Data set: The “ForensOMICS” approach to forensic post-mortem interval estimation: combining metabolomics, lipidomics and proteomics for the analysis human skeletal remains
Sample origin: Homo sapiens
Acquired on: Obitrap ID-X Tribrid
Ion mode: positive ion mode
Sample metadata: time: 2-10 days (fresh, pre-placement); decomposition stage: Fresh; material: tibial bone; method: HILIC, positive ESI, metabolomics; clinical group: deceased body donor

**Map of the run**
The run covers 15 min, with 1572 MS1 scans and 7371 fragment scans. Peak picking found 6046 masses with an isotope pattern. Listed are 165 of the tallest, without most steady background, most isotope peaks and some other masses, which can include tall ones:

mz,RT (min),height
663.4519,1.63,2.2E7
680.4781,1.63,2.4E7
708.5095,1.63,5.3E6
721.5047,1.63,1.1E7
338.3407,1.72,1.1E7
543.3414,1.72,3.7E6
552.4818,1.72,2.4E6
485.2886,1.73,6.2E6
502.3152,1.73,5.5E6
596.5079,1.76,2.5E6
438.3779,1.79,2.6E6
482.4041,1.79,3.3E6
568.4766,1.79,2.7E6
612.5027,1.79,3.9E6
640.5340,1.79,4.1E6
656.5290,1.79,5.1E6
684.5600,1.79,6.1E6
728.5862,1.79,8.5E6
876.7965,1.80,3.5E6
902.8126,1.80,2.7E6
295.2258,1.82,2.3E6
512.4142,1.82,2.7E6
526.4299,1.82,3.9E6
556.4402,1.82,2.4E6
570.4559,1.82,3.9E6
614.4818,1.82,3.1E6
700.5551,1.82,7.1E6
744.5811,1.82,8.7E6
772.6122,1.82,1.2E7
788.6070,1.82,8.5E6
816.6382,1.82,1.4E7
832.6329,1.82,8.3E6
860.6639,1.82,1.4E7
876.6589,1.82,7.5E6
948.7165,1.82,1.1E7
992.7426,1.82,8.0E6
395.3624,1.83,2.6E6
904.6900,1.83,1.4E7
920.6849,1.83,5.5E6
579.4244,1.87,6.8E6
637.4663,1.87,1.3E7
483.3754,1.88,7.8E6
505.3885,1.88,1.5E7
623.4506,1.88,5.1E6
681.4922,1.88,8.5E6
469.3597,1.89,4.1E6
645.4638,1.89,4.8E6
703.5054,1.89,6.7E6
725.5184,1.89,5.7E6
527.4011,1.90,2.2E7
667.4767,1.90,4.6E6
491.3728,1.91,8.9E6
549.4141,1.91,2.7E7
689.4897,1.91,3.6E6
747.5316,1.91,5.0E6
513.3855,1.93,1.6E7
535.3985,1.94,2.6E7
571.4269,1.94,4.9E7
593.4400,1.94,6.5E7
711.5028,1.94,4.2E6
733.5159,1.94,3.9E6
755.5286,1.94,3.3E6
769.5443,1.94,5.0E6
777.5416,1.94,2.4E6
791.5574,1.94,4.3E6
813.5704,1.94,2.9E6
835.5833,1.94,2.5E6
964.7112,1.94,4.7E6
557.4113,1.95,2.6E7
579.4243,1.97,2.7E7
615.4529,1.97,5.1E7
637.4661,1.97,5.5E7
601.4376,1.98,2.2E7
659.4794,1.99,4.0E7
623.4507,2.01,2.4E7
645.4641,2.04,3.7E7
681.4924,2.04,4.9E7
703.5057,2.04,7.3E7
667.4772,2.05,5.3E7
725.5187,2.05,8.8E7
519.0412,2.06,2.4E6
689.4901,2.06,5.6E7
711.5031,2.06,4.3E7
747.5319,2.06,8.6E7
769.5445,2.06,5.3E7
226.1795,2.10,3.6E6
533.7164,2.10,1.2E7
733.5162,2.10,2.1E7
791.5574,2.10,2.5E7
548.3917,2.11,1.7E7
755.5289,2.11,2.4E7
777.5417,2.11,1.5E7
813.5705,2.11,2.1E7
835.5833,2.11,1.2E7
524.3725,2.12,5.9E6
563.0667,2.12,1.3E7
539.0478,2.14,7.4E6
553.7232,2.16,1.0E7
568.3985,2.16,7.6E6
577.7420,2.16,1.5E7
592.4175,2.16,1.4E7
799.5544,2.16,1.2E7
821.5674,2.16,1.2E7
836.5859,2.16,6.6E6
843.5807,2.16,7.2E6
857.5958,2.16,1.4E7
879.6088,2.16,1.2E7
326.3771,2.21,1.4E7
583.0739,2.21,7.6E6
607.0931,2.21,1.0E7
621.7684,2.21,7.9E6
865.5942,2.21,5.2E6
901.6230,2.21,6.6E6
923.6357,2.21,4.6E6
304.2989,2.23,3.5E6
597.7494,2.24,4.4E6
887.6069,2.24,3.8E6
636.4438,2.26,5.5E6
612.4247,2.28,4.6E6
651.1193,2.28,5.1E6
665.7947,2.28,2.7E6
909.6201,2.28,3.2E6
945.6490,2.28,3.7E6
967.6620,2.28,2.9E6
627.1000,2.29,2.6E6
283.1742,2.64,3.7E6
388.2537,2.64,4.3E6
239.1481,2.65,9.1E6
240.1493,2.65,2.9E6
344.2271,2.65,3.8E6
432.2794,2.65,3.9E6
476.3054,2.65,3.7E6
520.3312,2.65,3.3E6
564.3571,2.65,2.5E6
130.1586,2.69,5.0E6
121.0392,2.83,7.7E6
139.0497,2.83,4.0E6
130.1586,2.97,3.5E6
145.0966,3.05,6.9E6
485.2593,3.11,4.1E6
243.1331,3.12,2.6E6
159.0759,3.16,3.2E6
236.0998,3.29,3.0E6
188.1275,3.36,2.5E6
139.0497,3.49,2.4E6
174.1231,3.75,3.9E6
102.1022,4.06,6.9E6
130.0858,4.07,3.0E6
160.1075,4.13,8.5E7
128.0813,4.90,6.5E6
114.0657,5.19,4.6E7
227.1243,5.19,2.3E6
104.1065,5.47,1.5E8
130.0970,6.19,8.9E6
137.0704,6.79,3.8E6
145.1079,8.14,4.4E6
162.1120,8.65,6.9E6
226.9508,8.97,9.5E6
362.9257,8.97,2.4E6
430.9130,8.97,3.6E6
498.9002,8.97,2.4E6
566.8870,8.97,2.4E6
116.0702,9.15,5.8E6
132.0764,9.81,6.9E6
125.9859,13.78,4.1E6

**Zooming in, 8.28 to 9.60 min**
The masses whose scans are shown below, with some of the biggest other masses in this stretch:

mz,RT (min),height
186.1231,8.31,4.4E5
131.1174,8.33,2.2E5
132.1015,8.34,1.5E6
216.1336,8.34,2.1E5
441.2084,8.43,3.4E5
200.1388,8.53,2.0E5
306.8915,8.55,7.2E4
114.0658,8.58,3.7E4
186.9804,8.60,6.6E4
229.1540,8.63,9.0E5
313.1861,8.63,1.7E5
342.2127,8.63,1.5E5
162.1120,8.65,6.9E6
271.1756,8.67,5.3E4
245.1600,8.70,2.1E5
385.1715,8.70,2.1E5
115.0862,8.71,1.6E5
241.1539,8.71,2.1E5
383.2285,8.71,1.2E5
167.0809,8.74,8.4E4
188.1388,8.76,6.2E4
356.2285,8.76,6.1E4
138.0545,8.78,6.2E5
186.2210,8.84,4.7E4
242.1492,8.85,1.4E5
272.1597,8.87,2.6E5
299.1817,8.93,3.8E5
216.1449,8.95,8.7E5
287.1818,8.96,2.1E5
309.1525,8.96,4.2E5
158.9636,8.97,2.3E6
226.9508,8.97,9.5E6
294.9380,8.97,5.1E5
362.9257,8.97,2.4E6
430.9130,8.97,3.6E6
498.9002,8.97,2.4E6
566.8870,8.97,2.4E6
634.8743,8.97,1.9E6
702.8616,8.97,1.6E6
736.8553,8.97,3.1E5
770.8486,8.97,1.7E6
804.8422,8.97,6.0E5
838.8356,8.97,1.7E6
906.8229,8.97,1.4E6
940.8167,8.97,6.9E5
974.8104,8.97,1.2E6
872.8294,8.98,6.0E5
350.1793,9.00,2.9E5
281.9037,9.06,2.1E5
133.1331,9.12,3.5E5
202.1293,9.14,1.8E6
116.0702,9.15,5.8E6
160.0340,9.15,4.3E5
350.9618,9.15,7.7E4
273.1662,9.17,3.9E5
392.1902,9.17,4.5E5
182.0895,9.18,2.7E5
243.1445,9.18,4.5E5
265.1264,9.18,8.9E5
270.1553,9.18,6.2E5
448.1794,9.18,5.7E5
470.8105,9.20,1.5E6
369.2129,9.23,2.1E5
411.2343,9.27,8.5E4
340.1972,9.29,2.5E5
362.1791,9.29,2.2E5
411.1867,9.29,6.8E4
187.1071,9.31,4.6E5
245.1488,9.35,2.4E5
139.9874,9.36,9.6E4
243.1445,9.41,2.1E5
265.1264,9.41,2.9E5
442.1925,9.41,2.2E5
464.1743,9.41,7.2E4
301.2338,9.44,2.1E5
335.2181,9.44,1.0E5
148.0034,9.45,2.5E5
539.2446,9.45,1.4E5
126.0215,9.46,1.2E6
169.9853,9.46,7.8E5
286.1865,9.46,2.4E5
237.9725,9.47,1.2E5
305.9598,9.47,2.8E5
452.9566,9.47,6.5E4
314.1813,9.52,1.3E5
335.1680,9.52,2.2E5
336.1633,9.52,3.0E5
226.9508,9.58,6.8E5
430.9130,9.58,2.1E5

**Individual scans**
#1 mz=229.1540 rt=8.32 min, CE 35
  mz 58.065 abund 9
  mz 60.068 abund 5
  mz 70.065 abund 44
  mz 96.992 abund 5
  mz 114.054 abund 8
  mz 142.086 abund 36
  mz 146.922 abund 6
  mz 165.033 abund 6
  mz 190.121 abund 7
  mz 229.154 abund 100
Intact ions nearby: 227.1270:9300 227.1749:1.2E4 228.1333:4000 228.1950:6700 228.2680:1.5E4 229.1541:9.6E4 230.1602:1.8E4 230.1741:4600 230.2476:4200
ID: Composition C11H21N2O3+; not identified further.
Peak assignments:
- 229.154 C11H21N2O3+ (precursor)
- 142.086 C7H12NO2+ (C4H9NO lost)
- 114.054 C5H8NO2+ (C6H13NO lost)
- 96.992 C4HO3+
- 70.065 C4H8N+ (C7H13NO3 lost)
- 58.065 C3H8N+ (C8H13NO3 lost)
Structure candidates for C11H20N2O3 [M]+, most likely first:
- 0.17 Tmap, CC(C(=O)N1CCCC1C(=O)[O-])[N+](C)(C)C
- 0.83 other

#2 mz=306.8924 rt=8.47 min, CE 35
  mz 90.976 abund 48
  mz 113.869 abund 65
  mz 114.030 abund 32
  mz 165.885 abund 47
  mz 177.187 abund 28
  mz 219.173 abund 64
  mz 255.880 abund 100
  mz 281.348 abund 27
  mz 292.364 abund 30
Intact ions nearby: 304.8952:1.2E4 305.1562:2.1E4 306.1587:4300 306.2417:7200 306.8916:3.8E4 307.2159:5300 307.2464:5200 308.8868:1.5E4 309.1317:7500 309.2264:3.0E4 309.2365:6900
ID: Reads as inorganic or metal-containing ion.

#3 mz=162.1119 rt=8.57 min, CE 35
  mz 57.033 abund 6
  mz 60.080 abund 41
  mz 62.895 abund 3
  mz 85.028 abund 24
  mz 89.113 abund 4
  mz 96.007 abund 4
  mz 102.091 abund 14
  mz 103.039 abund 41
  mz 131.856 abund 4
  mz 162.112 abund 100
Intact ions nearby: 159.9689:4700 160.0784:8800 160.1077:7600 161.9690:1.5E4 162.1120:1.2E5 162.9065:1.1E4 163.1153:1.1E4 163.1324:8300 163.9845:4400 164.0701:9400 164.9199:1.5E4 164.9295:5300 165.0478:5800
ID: Composition C7H16NO3+; not identified further. Class: Organonitrogen compounds.
Peak assignments:
- 162.112 C7H16NO3+ (precursor)
- 103.039 C4H7O3+ (C3H9N lost)
- 102.091 C5H12NO+ (C2H4O2 lost)
- 85.028 C4H5O2+
- 60.080 C3H10N+ (C4H6O3 lost)
- 57.033 C3H5O+ (C4H11NO2 lost)

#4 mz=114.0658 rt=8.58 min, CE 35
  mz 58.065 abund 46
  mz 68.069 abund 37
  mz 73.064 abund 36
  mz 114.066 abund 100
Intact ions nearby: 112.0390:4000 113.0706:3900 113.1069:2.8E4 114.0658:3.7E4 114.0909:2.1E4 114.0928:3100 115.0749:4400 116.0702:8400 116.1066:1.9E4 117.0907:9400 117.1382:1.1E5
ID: Composition C4H8N3O+; not identified further. Another ion of the same compound would help confirm this.
Peak assignments:
- 114.066 C4H8N3O+ (precursor)
- 58.065 C3H8N+ (CN2O lost)

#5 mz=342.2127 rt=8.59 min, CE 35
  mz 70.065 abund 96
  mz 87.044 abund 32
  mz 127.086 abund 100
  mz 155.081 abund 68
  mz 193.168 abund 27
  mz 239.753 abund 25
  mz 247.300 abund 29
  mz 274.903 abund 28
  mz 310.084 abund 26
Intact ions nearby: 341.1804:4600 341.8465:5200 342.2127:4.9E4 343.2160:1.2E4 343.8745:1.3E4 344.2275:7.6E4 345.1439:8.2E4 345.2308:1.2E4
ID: C15H28N5O4+; most likely C15H27N5O4 as [M+H]+. No structure assigned. Class: Polypeptides.
Peak assignments:
- 155.081 C7H11N2O2+ (C8H17N3O2 lost)
- 127.086 C6H11N2O+
- 87.044 C4H7O2+
- 70.065 C4H8N+

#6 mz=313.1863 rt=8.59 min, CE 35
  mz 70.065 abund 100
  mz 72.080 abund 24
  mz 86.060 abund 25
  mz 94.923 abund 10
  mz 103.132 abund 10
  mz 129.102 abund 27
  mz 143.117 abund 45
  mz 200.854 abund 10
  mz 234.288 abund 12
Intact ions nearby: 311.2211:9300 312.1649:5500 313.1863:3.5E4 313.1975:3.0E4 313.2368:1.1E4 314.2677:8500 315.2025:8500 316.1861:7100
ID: C14H25N4O4+; most likely C14H24N4O4 as [M+H]+. No structure assigned. The spectrum may be mixed.
Peak assignments:
- 143.117 C7H15N2O+ (C7H10N2O3 lost)
- 129.102 C6H13N2O+ (C8H12N2O3 lost)
- 86.060 C4H8NO+
- 72.080 C4H10N+
- 70.065 C4H8N+

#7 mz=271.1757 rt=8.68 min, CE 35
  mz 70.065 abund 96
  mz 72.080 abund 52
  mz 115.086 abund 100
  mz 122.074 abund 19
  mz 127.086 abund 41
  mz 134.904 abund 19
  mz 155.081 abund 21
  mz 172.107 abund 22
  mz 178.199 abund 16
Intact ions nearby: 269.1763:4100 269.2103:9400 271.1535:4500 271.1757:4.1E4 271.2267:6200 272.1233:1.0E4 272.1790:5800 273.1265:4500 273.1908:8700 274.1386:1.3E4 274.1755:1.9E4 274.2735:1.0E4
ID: C12H23N4O3+; most likely C12H22N4O3 as [M+H]+. No structure assigned. Class: Polypeptides.
Peak assignments:
- 172.107 C7H14N3O2+ (C5H9NO lost)
- 155.081 C7H11N2O2+ (C5H12N2O lost)
- 127.086 C6H11N2O+ (C6H12N2O2 lost)
- 115.086 C5H11N2O+ (C7H12N2O2 lost)
- 72.080 C4H10N+ (C8H13N3O3 lost)
- 70.065 C4H8N+
Structure candidates for C12H22N4O3 [M+H]+, most likely first:
- 0.21 CC(C)C(N)C(=O)NCC(=O)N1CCCC1C(N)=O (in silico)
- 0.79 other

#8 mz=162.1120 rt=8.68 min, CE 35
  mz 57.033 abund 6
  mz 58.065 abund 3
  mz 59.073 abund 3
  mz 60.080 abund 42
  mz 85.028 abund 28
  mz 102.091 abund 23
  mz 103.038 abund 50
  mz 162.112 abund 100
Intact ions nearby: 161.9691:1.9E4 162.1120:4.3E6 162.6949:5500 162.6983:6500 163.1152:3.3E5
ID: Composition C7H16NO3+; not identified further. Class: Organonitrogen compounds.
Peak assignments:
- 162.112 C7H16NO3+ (precursor)
- 103.038 C4H7O3+ (C3H9N lost)
- 102.091 C5H12NO+ (C2H4O2 lost)
- 85.028 C4H5O2+
- 60.080 C3H10N+ (C4H6O3 lost)
- 58.065 C3H8N+ (C4H8O3 lost)
- 57.033 C3H5O+ (C4H11NO2 lost)

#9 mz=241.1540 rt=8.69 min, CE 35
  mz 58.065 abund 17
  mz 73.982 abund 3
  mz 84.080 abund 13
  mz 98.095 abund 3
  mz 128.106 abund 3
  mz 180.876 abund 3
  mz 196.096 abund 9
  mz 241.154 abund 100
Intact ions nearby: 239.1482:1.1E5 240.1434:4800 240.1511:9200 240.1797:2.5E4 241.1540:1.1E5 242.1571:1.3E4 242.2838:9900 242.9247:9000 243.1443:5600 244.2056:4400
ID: Composition C12H21N2O3+; not identified further. Class: Carboxylic acids and derivatives.
Peak assignments:
- 241.154 C12H21N2O3+ (precursor)
- 196.096 C10H14NO3+ (C2H7N lost)
- 128.106 C7H14NO+ (C5H7NO2 lost)
- 98.095 C6H12N+ (C6H9NO3 lost)
- 84.080 C5H10N+ (C7H11NO3 lost)
- 58.065 C3H8N+ (C9H13NO3 lost)

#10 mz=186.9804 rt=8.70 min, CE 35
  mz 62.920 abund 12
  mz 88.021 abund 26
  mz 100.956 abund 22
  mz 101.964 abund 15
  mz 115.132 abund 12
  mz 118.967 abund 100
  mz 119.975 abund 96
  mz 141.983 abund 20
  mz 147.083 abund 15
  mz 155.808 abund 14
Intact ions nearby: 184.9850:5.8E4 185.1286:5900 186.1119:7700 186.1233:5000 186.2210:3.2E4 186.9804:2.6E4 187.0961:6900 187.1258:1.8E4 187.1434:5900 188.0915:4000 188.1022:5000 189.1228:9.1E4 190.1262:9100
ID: Reads as inorganic or metal-containing ion. The spectrum may be mixed.

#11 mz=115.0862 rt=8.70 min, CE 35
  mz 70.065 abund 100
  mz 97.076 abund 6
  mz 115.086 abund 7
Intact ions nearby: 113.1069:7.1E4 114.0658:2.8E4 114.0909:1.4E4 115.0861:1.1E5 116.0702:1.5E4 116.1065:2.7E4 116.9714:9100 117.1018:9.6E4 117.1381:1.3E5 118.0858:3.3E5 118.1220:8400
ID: Composition C5H11N2O+; not identified further. Class: Carboxylic acids and derivatives.
Peak assignments:
- 115.086 C5H11N2O+ (precursor)
- 97.076 C5H9N2+ (H2O lost)
- 70.065 C4H8N+ (CH3NO lost)

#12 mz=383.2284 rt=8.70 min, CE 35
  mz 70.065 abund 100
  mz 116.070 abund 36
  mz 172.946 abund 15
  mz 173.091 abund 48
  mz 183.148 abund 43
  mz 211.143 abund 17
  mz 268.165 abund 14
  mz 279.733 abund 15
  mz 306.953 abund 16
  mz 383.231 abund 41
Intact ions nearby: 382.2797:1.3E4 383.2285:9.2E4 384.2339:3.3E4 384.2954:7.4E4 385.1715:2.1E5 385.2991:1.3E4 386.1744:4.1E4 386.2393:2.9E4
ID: C18H31N4O5+; most likely C18H30N4O5 as [M+H]+. No structure assigned. Class: Polypeptides.
Peak assignments:
- 383.231 C18H31N4O5+ (precursor)
- 268.165 C13H22N3O3+ (C5H9NO2 lost)
- 211.143 C11H19N2O2+ (C7H12N2O3 lost)
- 183.148 C10H19N2O+
- 173.091 C7H13N2O3+
- 116.070 C5H10NO2+
- 70.065 C4H8N+
Structure candidates for C18H30N4O5 [M+H]+, most likely first:
- 0.07 CCC(C)C(NC(=O)C1CCCN1)C(=O)NCC(=O)N1CCCC1C(=O)O (in silico)
- 0.06 CC(C)CC(NC(=O)C1CCCN1)C(=O)NCC(=O)N1CCCC1C(=O)O (in silico)
- 0.87 other

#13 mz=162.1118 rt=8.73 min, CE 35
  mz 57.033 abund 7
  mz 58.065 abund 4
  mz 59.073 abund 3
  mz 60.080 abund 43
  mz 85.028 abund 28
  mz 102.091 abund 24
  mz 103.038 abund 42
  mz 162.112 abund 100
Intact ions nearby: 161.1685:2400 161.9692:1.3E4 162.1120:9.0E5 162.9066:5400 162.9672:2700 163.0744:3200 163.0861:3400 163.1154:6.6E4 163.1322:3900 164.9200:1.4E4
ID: Composition C7H16NO3+; not identified further.
Peak assignments:
- 162.112 C7H16NO3+ (precursor)
- 103.038 C4H7O3+ (C3H9N lost)
- 102.091 C5H12NO+ (C2H4O2 lost)
- 85.028 C4H5O2+
- 60.080 C3H10N+ (C4H6O3 lost)
- 58.065 C3H8N+ (C4H8O3 lost)
- 57.033 C3H5O+ (C4H11NO2 lost)

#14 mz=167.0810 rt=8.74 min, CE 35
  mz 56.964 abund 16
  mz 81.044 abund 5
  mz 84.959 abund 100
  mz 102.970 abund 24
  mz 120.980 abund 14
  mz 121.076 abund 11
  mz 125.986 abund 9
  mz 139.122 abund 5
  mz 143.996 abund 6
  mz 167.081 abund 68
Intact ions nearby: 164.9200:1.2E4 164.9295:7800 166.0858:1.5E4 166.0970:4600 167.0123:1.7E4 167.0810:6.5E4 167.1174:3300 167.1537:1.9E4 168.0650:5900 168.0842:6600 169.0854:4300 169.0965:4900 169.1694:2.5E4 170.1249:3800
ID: Ion formula probably C8H11N2O2+. A better scan would help confirm this. Much of the strong signal is not assigned to this ion.

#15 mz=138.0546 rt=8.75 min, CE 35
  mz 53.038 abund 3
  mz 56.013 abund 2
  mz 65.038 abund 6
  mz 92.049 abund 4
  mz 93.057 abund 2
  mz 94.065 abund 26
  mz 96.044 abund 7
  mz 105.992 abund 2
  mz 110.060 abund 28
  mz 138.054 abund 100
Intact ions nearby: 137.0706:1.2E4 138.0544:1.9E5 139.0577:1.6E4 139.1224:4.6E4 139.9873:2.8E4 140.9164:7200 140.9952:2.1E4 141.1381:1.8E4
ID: Composition C7H8NO2+; not identified further. Class: Pyridines and derivatives.
Peak assignments:
- 138.054 C7H8NO2+ (precursor)
- 110.060 C6H8NO+ (CO lost)
- 96.044 C5H6NO+ (C2H2O lost)
- 94.065 C6H8N+ (CO2 lost)
- 92.049 C6H6N+ (CH2O2 lost)
- 65.038 C5H5+ (C2H3NO2 lost)
- 56.013 C2H2NO+ (C5H6O lost)
- 53.038 C4H5+ (C3H3NO2 lost)

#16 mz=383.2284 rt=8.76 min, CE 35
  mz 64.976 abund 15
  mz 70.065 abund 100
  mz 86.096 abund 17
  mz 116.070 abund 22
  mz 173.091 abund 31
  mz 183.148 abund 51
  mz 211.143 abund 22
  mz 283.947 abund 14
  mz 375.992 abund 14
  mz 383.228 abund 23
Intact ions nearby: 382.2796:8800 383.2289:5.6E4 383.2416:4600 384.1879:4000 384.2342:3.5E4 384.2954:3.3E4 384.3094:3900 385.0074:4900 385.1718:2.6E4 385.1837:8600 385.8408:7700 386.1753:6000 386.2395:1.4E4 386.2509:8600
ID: No annotation.

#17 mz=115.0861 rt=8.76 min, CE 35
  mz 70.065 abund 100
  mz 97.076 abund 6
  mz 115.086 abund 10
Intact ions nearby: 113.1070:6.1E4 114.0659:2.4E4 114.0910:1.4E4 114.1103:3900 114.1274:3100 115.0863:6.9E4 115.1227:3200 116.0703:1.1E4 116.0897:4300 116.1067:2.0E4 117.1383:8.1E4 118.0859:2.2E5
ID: Composition C5H11N2O+; not identified further.
Peak assignments:
- 115.086 C5H11N2O+ (precursor)
- 97.076 C5H9N2+ (H2O lost)
- 70.065 C4H8N+ (CH3NO lost)
Structure candidates, most likely first:
- 0.34 3-aminopiperidin-2-one, NC1CCCNC1=O as [M+H]+
- 0.28 Ornithine, NCCCC(N)C(=O)O as [M+H-H2O]+
- 0.07 prolinamide, NC(=O)C1CCCN1 as [M+H]+
- 0.31 other

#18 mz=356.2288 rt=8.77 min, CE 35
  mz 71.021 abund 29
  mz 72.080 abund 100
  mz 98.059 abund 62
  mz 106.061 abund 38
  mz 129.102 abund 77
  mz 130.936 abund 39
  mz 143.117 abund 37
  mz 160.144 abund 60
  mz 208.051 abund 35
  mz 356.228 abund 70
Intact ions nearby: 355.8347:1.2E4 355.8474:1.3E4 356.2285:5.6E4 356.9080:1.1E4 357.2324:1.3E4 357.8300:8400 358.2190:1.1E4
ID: Ion formula probably C16H30N5O4+. Another ion of the same compound would help confirm this.
Peak assignments:
- 356.228 C16H30N5O4+ (precursor)
- 160.144 C7H18N3O+ (C9H12N2O3 lost)
- 143.117 C7H15N2O+
- 129.102 C6H13N2O+
- 98.059 C5H8NO+
- 72.080 C4H10N+

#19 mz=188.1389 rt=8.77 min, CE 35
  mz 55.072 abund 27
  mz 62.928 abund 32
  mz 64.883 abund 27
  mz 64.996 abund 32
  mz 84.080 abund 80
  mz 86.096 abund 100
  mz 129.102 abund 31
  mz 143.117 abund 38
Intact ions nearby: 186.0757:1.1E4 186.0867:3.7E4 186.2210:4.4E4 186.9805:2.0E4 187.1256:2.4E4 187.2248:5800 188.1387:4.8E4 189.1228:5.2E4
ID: C8H18N3O2+; most likely C8H17N3O2 as [M+H]+. No structure assigned. Class: Carboxylic acids and derivatives.
Peak assignments:
- 143.117 C7H15N2O+ (CH3NO lost)
- 129.102 C6H13N2O+ (C2H5NO lost)
- 86.096 C5H12N+ (C3H6N2O2 lost)
- 84.080 C5H10N+ (C3H8N2O2 lost)
Structure candidates for C8H17N3O2 [M+H]+, most likely first:
- 0.08 NCCCCCNC(=O)CNC=O (in silico)
- 0.07 2-amino-N-(5-formamidopentyl)acetamide, NCC(=O)NCCCCCNC=O
- 0.85 other

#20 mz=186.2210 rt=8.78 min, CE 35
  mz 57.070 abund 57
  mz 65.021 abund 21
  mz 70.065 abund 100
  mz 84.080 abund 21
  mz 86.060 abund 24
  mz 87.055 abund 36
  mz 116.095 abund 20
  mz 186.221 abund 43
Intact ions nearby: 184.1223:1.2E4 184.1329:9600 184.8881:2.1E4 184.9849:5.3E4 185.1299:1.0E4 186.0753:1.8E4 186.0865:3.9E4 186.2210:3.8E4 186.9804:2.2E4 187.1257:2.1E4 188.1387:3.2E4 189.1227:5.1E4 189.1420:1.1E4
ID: Composition C12H28N+; not identified further. The spectrum may be mixed.

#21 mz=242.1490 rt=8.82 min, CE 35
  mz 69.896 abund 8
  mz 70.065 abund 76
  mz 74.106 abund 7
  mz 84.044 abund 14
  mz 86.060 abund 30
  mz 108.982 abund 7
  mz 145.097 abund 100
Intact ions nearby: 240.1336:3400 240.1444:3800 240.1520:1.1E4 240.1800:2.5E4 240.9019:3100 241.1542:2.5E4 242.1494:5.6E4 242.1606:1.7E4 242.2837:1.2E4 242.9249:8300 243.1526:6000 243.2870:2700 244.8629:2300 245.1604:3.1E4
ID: Composition C11H20N3O3+; not identified further. Class: Carboxylic acids and derivatives.
Peak assignments:
- 145.097 C6H13N2O2+ (C5H7NO lost)
- 86.060 C4H8NO+ (C7H12N2O2 lost)
- 84.044 C4H6NO+ (C7H14N2O2 lost)
- 70.065 C4H8N+ (C7H12N2O3 lost)

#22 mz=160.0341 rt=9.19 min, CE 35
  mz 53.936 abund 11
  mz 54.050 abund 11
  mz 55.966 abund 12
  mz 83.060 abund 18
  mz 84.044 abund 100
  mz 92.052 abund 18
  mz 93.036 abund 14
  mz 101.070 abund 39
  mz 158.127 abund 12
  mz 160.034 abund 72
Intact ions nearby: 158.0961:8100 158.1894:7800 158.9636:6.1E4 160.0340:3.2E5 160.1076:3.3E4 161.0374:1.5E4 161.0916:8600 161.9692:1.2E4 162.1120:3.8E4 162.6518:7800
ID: Unknown.

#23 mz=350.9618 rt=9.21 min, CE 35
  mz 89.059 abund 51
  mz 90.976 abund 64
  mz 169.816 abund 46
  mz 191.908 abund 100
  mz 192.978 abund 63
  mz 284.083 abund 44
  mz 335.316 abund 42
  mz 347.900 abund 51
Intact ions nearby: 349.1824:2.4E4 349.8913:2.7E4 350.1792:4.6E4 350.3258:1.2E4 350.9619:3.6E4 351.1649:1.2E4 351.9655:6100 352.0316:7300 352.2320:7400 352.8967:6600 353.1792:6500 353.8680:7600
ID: Reads as inorganic or metal-containing ion.

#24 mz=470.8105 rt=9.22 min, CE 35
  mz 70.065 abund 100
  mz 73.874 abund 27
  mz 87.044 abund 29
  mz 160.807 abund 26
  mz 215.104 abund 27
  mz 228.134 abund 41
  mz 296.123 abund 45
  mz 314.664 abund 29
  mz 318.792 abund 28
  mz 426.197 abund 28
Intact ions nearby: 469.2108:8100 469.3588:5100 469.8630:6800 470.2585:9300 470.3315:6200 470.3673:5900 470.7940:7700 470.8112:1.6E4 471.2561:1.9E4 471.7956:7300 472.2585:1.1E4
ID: No confident match or formula. The spectrum may be mixed.

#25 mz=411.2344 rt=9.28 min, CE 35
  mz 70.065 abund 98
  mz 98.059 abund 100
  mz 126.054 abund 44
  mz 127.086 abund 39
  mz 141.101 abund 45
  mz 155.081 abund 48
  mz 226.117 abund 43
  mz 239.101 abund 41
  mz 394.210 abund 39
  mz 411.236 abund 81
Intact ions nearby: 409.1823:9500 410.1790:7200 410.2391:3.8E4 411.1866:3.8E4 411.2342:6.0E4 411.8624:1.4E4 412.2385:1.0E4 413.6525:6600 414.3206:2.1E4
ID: Unknown.

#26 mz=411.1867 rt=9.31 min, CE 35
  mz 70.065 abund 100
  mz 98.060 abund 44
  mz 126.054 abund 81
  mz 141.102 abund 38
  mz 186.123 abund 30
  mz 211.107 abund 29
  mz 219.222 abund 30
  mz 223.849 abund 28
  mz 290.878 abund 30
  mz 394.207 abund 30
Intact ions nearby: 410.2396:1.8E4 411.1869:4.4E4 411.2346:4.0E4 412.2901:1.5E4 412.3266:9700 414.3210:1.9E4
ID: No annotation.

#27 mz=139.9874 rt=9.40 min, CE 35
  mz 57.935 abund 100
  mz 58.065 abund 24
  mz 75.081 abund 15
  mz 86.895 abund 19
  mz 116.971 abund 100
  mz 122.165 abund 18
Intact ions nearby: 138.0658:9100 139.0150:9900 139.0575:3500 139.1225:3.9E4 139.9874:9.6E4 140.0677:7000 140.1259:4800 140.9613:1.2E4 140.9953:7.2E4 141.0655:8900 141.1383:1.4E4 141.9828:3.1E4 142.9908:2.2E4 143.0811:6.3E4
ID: Reads as inorganic or metal-containing ion. A better scan would help confirm this.

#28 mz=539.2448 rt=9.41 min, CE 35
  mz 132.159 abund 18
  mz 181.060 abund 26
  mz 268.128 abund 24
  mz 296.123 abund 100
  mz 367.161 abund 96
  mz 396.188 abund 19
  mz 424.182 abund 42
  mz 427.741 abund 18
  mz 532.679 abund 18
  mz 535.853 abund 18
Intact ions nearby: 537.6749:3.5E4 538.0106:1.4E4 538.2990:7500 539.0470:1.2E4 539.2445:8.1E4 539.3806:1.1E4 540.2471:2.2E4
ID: Ion formula probably C23H35N6O9+.
Peak assignments:
- 367.161 C18H25NO7+•
- 296.123 C13H18N3O5+
- 268.128 C12H18N3O4+
- 181.060 C8H9N2O3+

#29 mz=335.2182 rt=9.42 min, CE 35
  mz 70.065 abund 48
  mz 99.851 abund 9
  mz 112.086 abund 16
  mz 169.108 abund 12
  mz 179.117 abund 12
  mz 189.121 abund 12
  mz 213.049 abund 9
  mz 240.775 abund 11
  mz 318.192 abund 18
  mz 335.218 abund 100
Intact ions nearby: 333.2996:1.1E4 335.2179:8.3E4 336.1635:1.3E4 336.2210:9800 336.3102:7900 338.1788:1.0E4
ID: Ion formula probably C16H27N6O2+.
Peak assignments:
- 335.218 C16H27N6O2+ (precursor)
- 179.117 C10H15N2O+ (C6H12N4O lost)
- 169.108 C7H13N4O+ (C9H14N2O lost)
- 112.086 C5H10N3+
- 70.065 C4H8N+
Structure candidates for C16H26N6O2 [M+H]+, most likely first:
- 0.14 NC(N)=NCCCC(N)C(=O)NCC(=O)NCCc1ccccc1 (in silico)
- 0.86 other

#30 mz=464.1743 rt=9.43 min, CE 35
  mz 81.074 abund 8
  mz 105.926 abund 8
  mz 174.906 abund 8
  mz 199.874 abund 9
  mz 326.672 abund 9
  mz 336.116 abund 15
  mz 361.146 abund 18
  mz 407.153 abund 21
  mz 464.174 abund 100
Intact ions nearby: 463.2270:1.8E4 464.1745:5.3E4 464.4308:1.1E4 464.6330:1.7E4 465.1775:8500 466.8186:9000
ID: C18H27N5NaO8+; most likely C18H27N5O8 as [M+Na]+. No structure assigned. Another ion of the same compound would help confirm this.
Peak assignments:
- 464.174 C18H27N5NaO8+ (precursor)
- 407.153 C18H23N4O7+
- 361.146 C15H22N4NaO5+ (C3H5NO3 lost)

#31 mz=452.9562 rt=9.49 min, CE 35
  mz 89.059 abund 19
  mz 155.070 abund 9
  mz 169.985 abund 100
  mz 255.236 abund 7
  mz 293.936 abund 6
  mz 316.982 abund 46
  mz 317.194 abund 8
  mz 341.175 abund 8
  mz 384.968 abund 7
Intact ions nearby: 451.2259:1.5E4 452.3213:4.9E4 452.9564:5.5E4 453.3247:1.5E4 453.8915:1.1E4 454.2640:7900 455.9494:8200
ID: Reads as inorganic or metal-containing ion. The spectrum may be mixed.

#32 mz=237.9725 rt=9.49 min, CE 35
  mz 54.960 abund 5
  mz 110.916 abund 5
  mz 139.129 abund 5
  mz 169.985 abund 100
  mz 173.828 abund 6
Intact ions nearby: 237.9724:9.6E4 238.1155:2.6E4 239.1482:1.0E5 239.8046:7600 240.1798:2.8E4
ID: Reads as inorganic or metal-containing ion.

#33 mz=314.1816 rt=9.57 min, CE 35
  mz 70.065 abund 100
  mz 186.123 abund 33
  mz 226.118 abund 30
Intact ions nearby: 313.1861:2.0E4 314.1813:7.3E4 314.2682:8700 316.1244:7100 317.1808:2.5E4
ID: Ion formula probably C13H24N5O4+.
Peak assignments:
- 226.118 C10H16N3O3+ (C3H8N2O lost)
- 186.123 C8H16N3O2+ (C5H8N2O2 lost)
- 70.065 C4H8N+

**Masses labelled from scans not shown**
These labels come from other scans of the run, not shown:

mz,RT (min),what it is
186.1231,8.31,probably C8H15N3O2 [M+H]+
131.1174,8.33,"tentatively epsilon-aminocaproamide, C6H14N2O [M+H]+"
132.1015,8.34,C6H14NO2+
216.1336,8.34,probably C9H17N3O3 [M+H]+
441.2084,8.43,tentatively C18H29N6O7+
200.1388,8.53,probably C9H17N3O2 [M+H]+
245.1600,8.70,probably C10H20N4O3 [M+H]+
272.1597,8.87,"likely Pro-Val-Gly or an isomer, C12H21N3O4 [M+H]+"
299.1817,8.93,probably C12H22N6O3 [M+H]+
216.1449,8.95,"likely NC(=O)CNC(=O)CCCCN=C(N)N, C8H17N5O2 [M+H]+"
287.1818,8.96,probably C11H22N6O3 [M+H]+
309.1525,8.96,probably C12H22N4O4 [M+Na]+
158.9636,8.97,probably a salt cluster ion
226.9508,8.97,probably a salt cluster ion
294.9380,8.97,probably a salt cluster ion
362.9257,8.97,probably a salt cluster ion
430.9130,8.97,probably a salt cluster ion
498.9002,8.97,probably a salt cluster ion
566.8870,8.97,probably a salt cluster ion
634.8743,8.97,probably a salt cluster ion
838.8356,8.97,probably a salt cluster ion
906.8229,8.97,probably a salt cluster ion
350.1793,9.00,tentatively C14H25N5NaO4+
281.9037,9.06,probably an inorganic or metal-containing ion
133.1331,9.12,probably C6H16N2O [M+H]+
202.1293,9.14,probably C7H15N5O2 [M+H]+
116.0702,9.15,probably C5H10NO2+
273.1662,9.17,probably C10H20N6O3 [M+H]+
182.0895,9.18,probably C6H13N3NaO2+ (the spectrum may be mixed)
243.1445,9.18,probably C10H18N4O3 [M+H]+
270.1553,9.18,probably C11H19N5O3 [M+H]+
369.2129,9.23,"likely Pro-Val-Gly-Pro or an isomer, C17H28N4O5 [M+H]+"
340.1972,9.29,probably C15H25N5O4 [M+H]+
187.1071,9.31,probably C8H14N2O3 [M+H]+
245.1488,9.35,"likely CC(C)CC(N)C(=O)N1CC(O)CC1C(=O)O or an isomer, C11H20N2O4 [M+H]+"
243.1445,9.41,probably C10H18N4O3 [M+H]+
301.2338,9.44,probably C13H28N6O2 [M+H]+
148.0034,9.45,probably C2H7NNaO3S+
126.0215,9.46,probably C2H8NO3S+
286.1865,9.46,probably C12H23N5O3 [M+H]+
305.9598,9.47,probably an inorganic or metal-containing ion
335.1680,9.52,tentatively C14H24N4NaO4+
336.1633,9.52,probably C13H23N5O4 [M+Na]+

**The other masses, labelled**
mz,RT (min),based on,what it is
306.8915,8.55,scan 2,probably an inorganic or metal-containing ion
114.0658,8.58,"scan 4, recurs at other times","probably C4H8N3O+ (perhaps background, or a peak's tail)"
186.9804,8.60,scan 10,probably an inorganic or metal-containing ion
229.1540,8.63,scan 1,C11H21N2O3+
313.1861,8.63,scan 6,probably C14H24N4O4 [M+H]+ (the spectrum may be mixed)
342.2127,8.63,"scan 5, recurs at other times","probably C15H27N5O4 [M+H]+ (perhaps background, or a peak's tail)"
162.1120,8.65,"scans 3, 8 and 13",C7H16NO3+
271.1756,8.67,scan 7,probably C12H22N4O3 [M+H]+
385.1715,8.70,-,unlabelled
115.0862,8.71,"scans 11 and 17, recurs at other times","C5H11N2O+ (perhaps background, or a peak's tail)"
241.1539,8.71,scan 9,C12H21N2O3+
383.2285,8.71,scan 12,probably C18H30N4O5 [M+H]+
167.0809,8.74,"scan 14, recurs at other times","tentatively C8H11N2O2+ (the spectrum may be mixed) (perhaps background, or a peak's tail)"
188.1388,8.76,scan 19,probably C8H17N3O2 [M+H]+
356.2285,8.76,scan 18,tentatively C16H30N5O4+
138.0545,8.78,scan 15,C7H8NO2+
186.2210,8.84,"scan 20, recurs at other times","probably C12H28N+ (the spectrum may be mixed) (perhaps background, or a peak's tail)"
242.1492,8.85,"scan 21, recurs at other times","C11H20N3O3+ (perhaps background, or a peak's tail)"
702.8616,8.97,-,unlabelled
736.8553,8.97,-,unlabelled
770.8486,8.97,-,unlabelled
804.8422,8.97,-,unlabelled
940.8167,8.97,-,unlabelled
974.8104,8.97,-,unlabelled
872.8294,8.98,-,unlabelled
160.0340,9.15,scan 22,unlabelled
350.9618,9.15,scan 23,probably an inorganic or metal-containing ion
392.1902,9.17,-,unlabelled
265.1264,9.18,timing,probably [M+Na]+ of the molecule that gives 243.1445 (C10H18N4O3)
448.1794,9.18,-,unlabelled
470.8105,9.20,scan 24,unlabelled
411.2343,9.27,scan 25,unlabelled
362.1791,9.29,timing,probably [M+Na]+ of the molecule that gives 340.1972 (C15H25N5O4)
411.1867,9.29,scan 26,unlabelled
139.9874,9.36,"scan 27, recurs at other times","probably an inorganic or metal-containing ion (perhaps background, or a peak's tail)"
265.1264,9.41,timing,probably [M+Na]+ of the molecule that gives 243.1445 (C10H18N4O3)
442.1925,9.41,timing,probably [M+H]+ of the molecule that gives 464.1743 (C18H27N5O8)
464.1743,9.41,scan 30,probably C18H27N5O8 [M+Na]+
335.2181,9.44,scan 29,tentatively C16H27N6O2+
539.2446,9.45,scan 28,tentatively C23H35N6O9+
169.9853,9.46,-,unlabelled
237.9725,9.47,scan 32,probably an inorganic or metal-containing ion
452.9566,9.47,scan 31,probably an inorganic or metal-containing ion
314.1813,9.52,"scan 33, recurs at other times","tentatively C13H24N5O4+ (perhaps background, or a peak's tail)"
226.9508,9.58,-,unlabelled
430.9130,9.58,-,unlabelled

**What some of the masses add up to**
- At 9.18 min, 2 masses probably come from one molecule, C10H18N4O3: 243.1445 [M+H]+ and 265.1264 [M+Na]+.
- At 9.29 min, 2 masses probably come from one molecule, C15H25N5O4: 340.1972 [M+H]+ and 362.1791 [M+Na]+.
- At 9.41 min, 2 masses probably come from one molecule, C10H18N4O3: 243.1445 [M+H]+ and 265.1264 [M+Na]+.
- At 9.41 min, 2 masses probably come from one molecule, C18H27N5O8: 464.1743 [M+Na]+ and 442.1925 [M+H]+.